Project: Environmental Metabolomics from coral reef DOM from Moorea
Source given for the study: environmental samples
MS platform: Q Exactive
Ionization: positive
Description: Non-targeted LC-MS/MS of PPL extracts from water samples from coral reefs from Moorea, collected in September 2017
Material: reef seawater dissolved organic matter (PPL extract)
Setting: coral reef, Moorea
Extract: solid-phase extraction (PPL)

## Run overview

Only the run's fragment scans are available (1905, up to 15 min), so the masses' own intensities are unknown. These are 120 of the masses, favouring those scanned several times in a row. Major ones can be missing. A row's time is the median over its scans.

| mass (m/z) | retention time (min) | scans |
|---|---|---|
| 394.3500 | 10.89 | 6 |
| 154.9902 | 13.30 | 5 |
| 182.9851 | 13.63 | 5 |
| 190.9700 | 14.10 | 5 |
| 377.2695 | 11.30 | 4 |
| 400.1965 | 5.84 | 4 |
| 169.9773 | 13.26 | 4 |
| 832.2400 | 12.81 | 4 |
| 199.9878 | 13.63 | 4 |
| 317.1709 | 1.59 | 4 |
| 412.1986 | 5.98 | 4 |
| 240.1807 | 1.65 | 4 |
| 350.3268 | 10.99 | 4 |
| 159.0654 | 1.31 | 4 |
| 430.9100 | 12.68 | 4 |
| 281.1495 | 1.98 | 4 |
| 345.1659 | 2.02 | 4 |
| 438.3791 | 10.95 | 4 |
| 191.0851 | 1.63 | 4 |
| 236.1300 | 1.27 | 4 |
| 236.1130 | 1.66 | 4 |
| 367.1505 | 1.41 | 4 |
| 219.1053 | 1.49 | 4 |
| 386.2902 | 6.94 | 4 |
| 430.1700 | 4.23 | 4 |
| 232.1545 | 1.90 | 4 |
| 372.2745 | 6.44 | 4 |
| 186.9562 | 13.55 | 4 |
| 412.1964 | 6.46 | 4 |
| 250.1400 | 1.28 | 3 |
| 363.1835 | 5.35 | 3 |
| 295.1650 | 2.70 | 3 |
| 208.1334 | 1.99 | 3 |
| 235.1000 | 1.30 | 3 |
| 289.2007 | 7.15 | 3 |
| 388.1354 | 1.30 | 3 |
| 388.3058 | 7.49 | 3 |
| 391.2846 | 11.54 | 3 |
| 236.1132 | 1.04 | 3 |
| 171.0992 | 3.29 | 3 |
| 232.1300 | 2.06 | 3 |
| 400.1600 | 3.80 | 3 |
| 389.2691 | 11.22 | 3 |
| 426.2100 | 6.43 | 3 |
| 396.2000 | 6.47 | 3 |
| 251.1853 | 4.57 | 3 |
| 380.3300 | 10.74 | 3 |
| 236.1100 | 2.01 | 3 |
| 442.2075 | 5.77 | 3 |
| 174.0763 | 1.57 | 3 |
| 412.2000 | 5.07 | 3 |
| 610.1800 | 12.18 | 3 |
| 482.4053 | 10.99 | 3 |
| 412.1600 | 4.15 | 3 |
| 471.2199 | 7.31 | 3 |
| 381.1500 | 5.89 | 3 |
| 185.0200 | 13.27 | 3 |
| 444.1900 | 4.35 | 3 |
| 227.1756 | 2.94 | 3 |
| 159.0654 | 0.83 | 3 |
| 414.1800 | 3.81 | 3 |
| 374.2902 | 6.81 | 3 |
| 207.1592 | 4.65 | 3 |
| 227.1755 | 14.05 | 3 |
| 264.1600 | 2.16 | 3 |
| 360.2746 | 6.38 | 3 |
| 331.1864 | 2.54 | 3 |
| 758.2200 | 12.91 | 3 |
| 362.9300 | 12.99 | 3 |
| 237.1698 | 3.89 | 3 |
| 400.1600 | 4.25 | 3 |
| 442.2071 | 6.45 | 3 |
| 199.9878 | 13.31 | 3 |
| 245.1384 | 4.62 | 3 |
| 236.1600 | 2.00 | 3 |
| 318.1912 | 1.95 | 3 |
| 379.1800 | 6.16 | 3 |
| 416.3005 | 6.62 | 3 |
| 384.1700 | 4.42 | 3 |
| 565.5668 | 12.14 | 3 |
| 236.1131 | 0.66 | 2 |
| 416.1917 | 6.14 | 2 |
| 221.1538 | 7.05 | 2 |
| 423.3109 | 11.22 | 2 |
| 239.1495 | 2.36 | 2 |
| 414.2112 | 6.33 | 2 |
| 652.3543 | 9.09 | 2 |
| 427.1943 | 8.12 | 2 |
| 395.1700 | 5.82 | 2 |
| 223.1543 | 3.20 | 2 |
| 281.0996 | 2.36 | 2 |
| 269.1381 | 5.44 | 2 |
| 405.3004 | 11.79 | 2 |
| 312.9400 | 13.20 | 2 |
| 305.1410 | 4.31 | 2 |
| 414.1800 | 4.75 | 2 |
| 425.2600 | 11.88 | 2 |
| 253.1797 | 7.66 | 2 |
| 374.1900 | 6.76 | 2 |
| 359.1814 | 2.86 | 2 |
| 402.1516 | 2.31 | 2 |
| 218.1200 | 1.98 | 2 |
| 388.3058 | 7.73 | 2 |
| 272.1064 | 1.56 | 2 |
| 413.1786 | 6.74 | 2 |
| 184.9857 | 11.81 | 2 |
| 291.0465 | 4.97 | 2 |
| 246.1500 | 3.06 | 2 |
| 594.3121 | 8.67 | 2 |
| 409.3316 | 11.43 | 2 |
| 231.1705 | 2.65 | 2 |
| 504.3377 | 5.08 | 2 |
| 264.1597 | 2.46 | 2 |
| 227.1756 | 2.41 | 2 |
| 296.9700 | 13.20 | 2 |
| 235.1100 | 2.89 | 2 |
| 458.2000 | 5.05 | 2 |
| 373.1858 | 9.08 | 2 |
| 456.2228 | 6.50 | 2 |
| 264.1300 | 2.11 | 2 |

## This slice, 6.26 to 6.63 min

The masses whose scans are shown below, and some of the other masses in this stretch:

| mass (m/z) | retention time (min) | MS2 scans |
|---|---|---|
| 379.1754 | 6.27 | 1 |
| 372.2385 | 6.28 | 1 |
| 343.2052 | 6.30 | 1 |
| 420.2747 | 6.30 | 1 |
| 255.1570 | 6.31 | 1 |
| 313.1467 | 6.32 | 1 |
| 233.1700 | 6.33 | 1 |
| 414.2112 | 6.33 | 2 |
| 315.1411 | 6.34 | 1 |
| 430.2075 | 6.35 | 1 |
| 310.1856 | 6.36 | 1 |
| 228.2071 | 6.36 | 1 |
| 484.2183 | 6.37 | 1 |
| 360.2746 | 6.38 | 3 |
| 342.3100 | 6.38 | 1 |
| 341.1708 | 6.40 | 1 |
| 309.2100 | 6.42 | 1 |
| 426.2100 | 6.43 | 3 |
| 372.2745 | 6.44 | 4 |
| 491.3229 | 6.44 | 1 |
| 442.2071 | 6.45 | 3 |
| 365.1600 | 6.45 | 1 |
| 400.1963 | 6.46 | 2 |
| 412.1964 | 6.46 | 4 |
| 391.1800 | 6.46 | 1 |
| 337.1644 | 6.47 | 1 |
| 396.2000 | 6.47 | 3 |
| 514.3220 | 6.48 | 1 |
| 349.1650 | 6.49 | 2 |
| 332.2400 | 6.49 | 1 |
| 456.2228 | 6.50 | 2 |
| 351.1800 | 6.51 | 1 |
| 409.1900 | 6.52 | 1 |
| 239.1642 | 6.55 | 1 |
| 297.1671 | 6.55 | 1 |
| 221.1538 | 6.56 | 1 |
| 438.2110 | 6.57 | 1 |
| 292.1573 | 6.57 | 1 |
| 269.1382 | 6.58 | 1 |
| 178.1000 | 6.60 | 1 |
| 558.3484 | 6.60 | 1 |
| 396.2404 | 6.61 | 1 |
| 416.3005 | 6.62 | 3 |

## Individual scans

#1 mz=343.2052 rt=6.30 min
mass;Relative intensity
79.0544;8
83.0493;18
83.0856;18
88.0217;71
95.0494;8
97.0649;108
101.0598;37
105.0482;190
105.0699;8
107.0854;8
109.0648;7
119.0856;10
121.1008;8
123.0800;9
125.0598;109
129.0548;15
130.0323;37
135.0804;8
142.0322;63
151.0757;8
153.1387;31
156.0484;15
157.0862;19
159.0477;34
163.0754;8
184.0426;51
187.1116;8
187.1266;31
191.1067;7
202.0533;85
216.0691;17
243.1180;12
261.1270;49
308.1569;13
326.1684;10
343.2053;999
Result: Tentative composition C17H31N2O3S+.
Peak assignments: 79.0544 C6H7+ | 83.0493 C5H7O+ | 83.0856 C6H11+ | 88.0217 C3H6NS+ | 95.0494 C6H7O+ | 97.0649 C6H9O+ | 101.0598 C5H9O2+ | 105.0482 C3H9N2S+ | 107.0854 C8H11+ | 119.0856 C9H11+ | 121.1008 C9H13+ | 123.0800 C8H11O+ | 125.0598 C7H9O2+ | 129.0548 C6H9O3+ | 130.0323 C5H8NOS+ | 135.0804 C9H11O+ | 142.0322 C6H8NOS+ | 151.0757 C9H11O2+ | 153.1387 C9H17N2+ | 156.0484 C7H10NOS+ | 157.0862 C8H13O3+ | 159.0477 C7H11O2S+ | 163.0754 C10H11O2+ | 184.0426 C8H10NO2S+ | 187.1266 C9H19N2S+ | 202.0533 C8H12NO3S+ | 216.0691 C9H14NO3S+ | 261.1270 C11H21N2O3S+ (loss of C6H10) | 343.2053 C17H31N2O3S+ precursor

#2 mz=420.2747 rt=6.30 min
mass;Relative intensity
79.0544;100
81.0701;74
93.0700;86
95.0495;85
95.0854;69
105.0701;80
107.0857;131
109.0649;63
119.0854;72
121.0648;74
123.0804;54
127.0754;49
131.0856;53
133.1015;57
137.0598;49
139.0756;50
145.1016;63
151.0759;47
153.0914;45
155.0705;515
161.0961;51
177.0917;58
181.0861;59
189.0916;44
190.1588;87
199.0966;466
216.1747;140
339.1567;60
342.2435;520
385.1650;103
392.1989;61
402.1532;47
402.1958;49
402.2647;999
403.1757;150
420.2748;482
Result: C24H38NO5+; most likely C24H37NO5 as [M+H]+. No structure assigned.
Peak assignments: 79.0544 C6H7+ | 81.0701 C6H9+ | 93.0700 C7H9+ | 95.0495 C6H7O+ | 95.0854 C7H11+ | 105.0701 C8H9+ | 107.0857 C8H11+ | 109.0649 C7H9O+ | 119.0854 C9H11+ | 121.0648 C8H9O+ | 123.0804 C8H11O+ | 127.0754 C7H11O2+ | 131.0856 C10H11+ | 133.1015 C10H13+ | 137.0598 C8H9O2+ | 139.0756 C8H11O2+ | 145.1016 C11H13+ | 151.0759 C9H11O2+ | 153.0914 C9H13O2+ | 155.0705 C8H11O3+ | 161.0961 C11H13O+ | 177.0917 C11H13O2+ | 181.0861 C10H13O3+ | 189.0916 C12H13O2+ | 190.1588 C13H20N+ | 199.0966 C10H15O4+ | 216.1747 C15H22N+ | 342.2435 C22H32NO2+ (loss of C2H6O3) | 402.2647 C24H36NO4+ (loss of H2O) | 420.2748 C24H38NO5+ precursor

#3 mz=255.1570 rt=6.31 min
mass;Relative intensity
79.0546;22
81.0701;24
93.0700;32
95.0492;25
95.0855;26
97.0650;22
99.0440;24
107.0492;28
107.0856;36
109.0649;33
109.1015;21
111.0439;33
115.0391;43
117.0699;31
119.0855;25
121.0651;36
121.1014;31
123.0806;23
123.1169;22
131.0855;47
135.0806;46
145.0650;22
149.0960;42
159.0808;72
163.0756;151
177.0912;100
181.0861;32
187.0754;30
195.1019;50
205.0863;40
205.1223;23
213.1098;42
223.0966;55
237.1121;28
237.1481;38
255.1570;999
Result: Ion formula C12H24NaO4+; adduct and structure open. This ion alone may not settle the call.
Peak assignments: 79.0546 C6H7+ | 81.0701 C6H9+ | 93.0700 C7H9+ | 95.0492 C6H7O+ | 95.0855 C7H11+ | 97.0650 C6H9O+ | 99.0440 C5H7O2+ | 107.0492 C7H7O+ | 107.0856 C8H11+ | 109.0649 C7H9O+ | 109.1015 C8H13+ | 111.0439 C6H7O2+ | 115.0391 C5H7O3+ | 117.0699 C9H9+ | 119.0855 C9H11+ | 121.0651 C8H9O+ | 121.1014 C9H13+ | 123.0806 C8H11O+ | 123.1169 C9H15+ | 131.0855 C10H11+ | 135.0806 C9H11O+ | 149.0960 C10H13O+ | 213.1098 C9H18NaO4+ (loss of C3H6) | 255.1570 C12H24NaO4+ precursor

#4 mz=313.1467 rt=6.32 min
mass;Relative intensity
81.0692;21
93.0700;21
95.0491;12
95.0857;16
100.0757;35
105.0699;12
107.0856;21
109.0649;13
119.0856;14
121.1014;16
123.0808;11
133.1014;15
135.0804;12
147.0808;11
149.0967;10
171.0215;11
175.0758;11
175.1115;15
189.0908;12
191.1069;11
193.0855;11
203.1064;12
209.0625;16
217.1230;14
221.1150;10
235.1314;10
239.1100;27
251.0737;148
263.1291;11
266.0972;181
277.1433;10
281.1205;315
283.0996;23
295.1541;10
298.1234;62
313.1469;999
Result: Mass differences fit CH4O to 281.1205. By mass alone: 121.1014 C9H13+, 107.0856 C8H11+, 100.0757 C5H10NO+, 95.0857 C7H11+, 93.0700 C7H9+.

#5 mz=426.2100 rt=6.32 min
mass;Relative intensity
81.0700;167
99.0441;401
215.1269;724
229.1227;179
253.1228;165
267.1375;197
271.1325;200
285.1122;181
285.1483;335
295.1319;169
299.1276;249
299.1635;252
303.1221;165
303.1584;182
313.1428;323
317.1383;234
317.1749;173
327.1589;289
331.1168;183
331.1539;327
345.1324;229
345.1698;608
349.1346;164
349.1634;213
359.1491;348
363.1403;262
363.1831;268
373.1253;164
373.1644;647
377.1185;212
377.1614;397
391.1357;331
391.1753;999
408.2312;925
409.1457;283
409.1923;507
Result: By mass alone: 99.0441 C5H7O2+, 81.0700 C6H9+.

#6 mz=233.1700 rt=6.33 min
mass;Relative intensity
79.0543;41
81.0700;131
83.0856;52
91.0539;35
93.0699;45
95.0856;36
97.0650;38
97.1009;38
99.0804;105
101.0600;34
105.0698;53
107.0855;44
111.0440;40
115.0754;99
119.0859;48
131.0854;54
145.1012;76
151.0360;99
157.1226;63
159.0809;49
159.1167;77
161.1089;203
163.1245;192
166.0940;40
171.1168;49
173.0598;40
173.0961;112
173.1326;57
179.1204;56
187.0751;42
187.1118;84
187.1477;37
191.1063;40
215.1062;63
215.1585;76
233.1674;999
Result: Mass differences fit H2O to 215.1585. By mass alone: 99.0804 C6H11O+, 83.0856 C6H11+.

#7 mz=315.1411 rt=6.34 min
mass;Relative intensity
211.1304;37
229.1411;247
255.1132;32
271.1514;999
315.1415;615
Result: Tentative composition C13H24NaO7+. This ion alone may not settle the call.
Peak assignments: 229.1411 C10H22NaO4+ (loss of C3H2O3) | 271.1514 C12H24NaO5+ (loss of CO2) | 315.1415 C13H24NaO7+ precursor

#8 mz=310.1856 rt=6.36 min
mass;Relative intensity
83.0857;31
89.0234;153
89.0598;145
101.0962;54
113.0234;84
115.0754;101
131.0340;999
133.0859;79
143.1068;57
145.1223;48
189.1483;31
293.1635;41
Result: C13H28NO7+; most likely C13H24O7 as [M+NH4]+. No structure assigned. This scan alone may not settle the call.
Peak assignments: 89.0234 C3H5O3+ | 89.0598 C4H9O2+ | 101.0962 C6H13O+ | 113.0234 C5H5O3+ | 115.0754 C6H11O2+ | 131.0340 C5H7O4+ | 133.0859 C6H13O3+ | 143.1068 C8H15O2+ | 145.1223 C8H17O2+

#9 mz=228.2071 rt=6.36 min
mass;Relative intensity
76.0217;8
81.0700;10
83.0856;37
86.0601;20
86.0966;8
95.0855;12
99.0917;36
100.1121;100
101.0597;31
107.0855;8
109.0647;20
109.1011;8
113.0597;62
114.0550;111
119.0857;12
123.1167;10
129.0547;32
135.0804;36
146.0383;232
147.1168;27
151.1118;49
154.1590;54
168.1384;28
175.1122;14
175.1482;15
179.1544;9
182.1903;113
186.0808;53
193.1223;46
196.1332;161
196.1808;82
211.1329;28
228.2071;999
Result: Tentative composition C12H26N3O+. This scan alone may not settle the call.

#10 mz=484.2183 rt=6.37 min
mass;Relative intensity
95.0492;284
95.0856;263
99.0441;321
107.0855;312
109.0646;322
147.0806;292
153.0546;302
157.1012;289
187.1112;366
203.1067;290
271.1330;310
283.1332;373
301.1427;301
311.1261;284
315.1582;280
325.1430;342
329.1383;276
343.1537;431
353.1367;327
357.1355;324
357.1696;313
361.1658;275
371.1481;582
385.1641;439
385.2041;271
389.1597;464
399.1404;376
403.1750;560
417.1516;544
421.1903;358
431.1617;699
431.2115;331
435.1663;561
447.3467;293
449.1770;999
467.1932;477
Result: C23H34NO10+; most likely C23H30O10 as [M+NH4]+. No structure assigned.
Peak assignments: 95.0492 C6H7O+ | 95.0856 C7H11+ | 99.0441 C5H7O2+ | 107.0855 C8H11+ | 109.0646 C7H9O+ | 147.0806 C10H11O+ | 153.0546 C8H9O3+ | 157.1012 C12H13+ | 187.1112 C13H15O+ | 203.1067 C13H15O2+ | 271.1330 C17H19O3+ | 301.1427 C18H21O4+ | 315.1582 C19H23O4+ | 325.1430 C20H21O4+ | 343.1537 C20H23O5+ | 357.1696 C21H25O5+ | 371.1481 C21H23O6+ | 385.1641 C22H25O6+ | 389.1597 C21H25O7+ | 403.1750 C22H27O7+ | 435.1663 C22H27O9+

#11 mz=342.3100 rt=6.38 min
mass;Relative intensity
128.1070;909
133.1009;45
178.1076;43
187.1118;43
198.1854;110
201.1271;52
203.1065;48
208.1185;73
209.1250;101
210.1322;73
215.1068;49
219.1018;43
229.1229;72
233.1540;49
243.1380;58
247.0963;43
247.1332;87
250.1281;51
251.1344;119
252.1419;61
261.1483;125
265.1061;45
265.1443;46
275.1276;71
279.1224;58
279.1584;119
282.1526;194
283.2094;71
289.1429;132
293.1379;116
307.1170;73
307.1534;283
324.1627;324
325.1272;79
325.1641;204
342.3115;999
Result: Tentative composition C19H40N3O2+.

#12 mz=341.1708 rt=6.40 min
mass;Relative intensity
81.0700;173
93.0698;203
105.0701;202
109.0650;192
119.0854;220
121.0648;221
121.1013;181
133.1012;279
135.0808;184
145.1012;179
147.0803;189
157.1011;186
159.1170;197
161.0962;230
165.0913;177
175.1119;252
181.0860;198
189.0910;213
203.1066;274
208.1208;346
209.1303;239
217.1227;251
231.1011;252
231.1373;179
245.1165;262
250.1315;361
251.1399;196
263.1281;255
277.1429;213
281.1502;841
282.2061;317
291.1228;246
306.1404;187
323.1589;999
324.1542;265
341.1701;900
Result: Tentative composition C16H25N2O6+. This spectrum alone may not be enough to confirm it.
Peak assignments: 81.0700 C6H9+ | 93.0698 C7H9+ | 105.0701 C8H9+ | 109.0650 C7H9O+ | 119.0854 C9H11+ | 121.0648 C8H9O+ | 121.1013 C9H13+ | 133.1012 C10H13+ | 135.0808 C9H11O+ | 145.1012 C11H13+ | 147.0803 C10H11O+ | 157.1011 C12H13+ | 159.1170 C12H15+ | 161.0962 C11H13O+ | 165.0913 C10H13O2+ | 175.1119 C12H15O+ | 181.0860 C10H13O3+ | 189.0910 C12H13O2+ | 203.1066 C13H15O2+ | 208.1208 C11H16N2O2+• | 217.1227 C14H17O2+ | 231.1011 C14H15O3+ | 231.1373 C15H19O2+ | 245.1165 C15H17O3+ | 250.1315 C13H18N2O3+• | 251.1399 C13H19N2O3+ (loss of C3H6O3) | 263.1281 C15H19O4+ (loss of CH6N2O2) | 281.1502 C14H21N2O4+ (loss of C2H4O2) | 341.1701 C16H25N2O6+ precursor

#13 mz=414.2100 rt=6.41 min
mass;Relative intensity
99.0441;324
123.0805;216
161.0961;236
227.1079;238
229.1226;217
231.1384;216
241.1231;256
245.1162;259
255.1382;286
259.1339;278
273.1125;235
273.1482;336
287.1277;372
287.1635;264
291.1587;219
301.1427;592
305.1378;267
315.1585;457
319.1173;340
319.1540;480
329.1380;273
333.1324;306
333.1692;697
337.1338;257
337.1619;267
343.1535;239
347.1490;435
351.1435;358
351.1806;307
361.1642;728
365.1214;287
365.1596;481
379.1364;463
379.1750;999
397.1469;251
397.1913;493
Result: By mass alone: 123.0805 C8H11O+, 99.0441 C5H7O2+.

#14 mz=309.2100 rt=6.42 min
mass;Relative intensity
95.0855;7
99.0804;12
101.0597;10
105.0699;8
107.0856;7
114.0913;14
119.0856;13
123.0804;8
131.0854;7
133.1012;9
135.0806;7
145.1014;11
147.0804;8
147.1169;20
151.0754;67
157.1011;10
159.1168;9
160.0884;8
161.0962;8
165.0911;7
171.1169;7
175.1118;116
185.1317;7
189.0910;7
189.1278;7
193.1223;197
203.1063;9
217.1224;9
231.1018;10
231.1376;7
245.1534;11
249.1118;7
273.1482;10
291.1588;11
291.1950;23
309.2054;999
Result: By mass alone: 147.1169 C11H15+, 145.1014 C11H13+, 119.0856 C9H11+, 99.0804 C6H11O+.

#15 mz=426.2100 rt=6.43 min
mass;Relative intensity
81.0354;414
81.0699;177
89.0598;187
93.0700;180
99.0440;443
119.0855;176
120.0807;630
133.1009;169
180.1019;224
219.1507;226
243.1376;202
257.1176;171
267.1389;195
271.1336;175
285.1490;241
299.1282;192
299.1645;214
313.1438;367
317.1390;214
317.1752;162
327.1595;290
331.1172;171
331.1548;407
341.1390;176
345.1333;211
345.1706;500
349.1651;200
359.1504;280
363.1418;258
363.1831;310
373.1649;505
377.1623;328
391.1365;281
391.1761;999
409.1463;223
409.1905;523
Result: By mass alone: 133.1009 C10H13+, 120.0807 C8H10N+, 119.0855 C9H11+, 99.0440 C5H7O2+, 93.0700 C7H9+, 89.0598 C4H9O2+, 81.0699 C6H9+.

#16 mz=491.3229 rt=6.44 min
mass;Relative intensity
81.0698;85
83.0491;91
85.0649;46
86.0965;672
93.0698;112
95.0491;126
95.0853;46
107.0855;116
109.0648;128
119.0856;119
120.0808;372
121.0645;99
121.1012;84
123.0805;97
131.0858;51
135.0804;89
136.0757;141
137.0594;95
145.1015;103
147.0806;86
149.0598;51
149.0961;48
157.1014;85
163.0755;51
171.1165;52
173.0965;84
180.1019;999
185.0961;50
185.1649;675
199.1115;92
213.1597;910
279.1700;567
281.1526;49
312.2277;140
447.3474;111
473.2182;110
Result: C26H43N4O5+; most likely C26H42N4O5 as [M+H]+. No structure assigned.
Peak assignments: 81.0698 C6H9+ | 83.0491 C5H7O+ | 85.0649 C5H9O+ | 86.0965 C5H12N+ | 93.0698 C7H9+ | 95.0491 C6H7O+ | 95.0853 C7H11+ | 107.0855 C8H11+ | 109.0648 C7H9O+ | 119.0856 C9H11+ | 120.0808 C8H10N+ | 121.0645 C8H9O+ | 121.1012 C9H13+ | 123.0805 C8H11O+ | 131.0858 C10H11+ | 135.0804 C9H11O+ | 136.0757 C8H10NO+ | 137.0594 C8H9O2+ | 145.1015 C11H13+ | 147.0806 C10H11O+ | 149.0598 C9H9O2+ | 149.0961 C10H13O+ | 157.1014 C12H13+ | 163.0755 C10H11O2+ | 171.1165 C13H15+ | 173.0965 C12H13O+ | 180.1019 C10H14NO2+ | 185.0961 C13H13O+ | 185.1649 C10H21N2O+ | 199.1115 C14H15O+ | 213.1597 C11H21N2O2+ | 279.1700 C15H23N2O3+ | 312.2277 C16H30N3O3+

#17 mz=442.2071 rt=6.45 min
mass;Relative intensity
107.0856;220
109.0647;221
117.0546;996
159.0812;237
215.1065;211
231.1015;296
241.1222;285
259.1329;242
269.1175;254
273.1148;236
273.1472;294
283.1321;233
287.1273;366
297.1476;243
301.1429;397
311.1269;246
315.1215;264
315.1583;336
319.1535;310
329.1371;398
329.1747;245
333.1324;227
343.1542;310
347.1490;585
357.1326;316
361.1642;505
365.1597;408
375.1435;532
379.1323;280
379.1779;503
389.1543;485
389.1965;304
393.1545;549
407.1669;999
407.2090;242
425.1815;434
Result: C21H32NO9+; most likely C21H28O9 as [M+NH4]+. No structure assigned.
Peak assignments: 107.0856 C8H11+ | 109.0647 C7H9O+ | 117.0546 C5H9O3+ | 159.0812 C11H11O+ | 215.1065 C14H15O2+ | 231.1015 C14H15O3+ | 241.1222 C16H17O2+ | 259.1329 C16H19O3+ | 283.1321 C18H19O3+ | 297.1476 C19H21O3+ | 301.1429 C18H21O4+ | 311.1269 C19H19O4+ | 315.1583 C19H23O4+ | 319.1535 C18H23O5+ | 329.1747 C20H25O4+ | 333.1324 C18H21O6+ | 343.1542 C20H23O5+ | 347.1490 C19H23O6+ | 357.1326 C20H21O6+ | 361.1642 C20H25O6+ | 365.1597 C19H25O7+ (loss of C2H7NO2) | 375.1435 C20H23O7+ | 393.1545 C20H25O8+ | 425.1815 C21H29O9+ (loss of NH3)

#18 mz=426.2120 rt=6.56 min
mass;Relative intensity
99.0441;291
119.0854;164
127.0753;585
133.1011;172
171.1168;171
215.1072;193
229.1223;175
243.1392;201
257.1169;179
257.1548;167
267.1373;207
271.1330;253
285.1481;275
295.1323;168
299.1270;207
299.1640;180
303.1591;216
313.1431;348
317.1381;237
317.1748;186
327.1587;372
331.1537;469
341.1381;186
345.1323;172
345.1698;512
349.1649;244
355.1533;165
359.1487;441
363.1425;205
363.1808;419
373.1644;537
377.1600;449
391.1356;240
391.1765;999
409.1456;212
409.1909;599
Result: C21H32NO8+; most likely C21H28O8 as [M+NH4]+. No structure assigned.
Peak assignments: 99.0441 C5H7O2+ | 119.0854 C9H11+ | 127.0753 C7H11O2+ | 133.1011 C10H13+ | 171.1168 C13H15+ | 215.1072 C14H15O2+ | 229.1223 C15H17O2+ | 267.1373 C18H19O2+ | 285.1481 C18H21O3+ | 295.1323 C19H19O3+ | 299.1270 C18H19O4+ | 299.1640 C19H23O3+ | 303.1591 C18H23O4+ | 313.1431 C19H21O4+ | 317.1381 C18H21O5+ | 317.1748 C19H25O4+ | 327.1587 C20H23O4+ | 331.1537 C19H23O5+ | 341.1381 C20H21O5+ | 345.1323 C19H21O6+ | 345.1698 C20H25O5+ | 349.1649 C19H25O6+ (loss of C2H7NO2) | 355.1533 C21H23O5+ | 359.1487 C20H23O6+ | 363.1808 C20H27O6+ (loss of CH5NO2) | 373.1644 C21H25O6+ (loss of 2 H2O + NH3) | 377.1600 C20H25O7+

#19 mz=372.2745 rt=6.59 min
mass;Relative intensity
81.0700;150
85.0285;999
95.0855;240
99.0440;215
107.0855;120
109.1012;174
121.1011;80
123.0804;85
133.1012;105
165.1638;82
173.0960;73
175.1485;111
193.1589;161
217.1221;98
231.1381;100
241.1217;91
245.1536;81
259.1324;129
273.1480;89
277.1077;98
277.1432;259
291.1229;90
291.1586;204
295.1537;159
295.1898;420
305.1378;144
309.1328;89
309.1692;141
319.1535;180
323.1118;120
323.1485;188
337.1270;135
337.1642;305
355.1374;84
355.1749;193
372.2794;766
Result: By mass alone: 165.1638 C12H21+, 133.1012 C10H13+, 123.0804 C8H11O+, 121.1011 C9H13+, 109.1012 C8H13+, 107.0855 C8H11+, 99.0440 C5H7O2+, 95.0855 C7H11+, 85.0285 C4H5O2+, 81.0700 C6H9+.

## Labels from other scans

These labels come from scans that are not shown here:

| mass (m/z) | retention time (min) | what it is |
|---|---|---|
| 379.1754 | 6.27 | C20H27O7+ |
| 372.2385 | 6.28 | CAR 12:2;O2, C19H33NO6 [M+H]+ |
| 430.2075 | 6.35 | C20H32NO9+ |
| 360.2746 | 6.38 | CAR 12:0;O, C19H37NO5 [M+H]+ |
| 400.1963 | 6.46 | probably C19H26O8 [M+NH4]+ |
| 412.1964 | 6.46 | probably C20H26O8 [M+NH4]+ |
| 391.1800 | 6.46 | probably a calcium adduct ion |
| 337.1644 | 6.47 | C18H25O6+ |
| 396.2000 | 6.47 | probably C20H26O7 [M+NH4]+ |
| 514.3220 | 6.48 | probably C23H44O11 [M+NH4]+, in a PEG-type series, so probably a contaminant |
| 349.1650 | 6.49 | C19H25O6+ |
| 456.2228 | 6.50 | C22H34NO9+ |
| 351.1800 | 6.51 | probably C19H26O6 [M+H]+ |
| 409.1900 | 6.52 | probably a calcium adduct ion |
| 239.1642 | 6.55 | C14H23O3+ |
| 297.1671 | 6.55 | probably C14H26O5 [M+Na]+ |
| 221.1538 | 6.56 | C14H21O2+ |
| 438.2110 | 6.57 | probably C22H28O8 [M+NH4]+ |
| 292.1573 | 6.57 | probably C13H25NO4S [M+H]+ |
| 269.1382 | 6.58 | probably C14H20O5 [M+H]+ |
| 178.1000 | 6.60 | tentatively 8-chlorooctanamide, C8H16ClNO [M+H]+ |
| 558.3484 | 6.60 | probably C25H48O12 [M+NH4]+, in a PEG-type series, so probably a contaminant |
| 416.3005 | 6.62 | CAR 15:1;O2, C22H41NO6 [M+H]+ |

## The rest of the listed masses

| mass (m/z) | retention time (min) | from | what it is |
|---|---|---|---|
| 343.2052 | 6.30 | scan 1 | tentatively C17H31N2O3S+ |
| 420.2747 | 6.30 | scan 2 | probably C24H37NO5 [M+H]+ |
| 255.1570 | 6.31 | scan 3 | probably C12H24NaO4+ |
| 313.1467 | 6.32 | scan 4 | not assigned |
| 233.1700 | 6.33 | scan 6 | not assigned |
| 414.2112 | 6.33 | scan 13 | not assigned |
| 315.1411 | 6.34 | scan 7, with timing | probably [M+Na]+ of the molecule that gives 310.1856 (C13H24O7), in a PEG-type series, so probably a contaminant |
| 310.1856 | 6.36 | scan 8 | probably C13H24O7 [M+NH4]+, in a PEG-type series, so probably a contaminant |
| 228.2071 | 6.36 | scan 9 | tentatively C12H26N3O+ |
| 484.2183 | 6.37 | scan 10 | probably C23H30O10 [M+NH4]+ |
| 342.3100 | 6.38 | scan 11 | tentatively C19H40N3O2+ |
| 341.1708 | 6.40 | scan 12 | tentatively C16H25N2O6+ |
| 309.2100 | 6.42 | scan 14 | not assigned |
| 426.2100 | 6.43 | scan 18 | probably C21H28O8 [M+NH4]+ |
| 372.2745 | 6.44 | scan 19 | not assigned |
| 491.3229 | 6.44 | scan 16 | probably C26H42N4O5 [M+H]+ |
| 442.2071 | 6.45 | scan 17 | probably C21H28O9 [M+NH4]+ |
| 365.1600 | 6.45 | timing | probably [M+H-H2O]+ of the molecule that gives 400.1963 (C19H26O8) |
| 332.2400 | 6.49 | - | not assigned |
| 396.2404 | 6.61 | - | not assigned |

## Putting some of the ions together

- At 6.36 min, 2 masses probably come from one molecule, C13H24O7, in a PEG-type series, so probably a contaminant: 310.1856 [M+NH4]+ and 315.1411 [M+Na]+.
- At 6.46 min, 2 masses probably come from one molecule, C19H26O8: 400.1963 [M+NH4]+ and 365.1600 [M+H-H2O]+.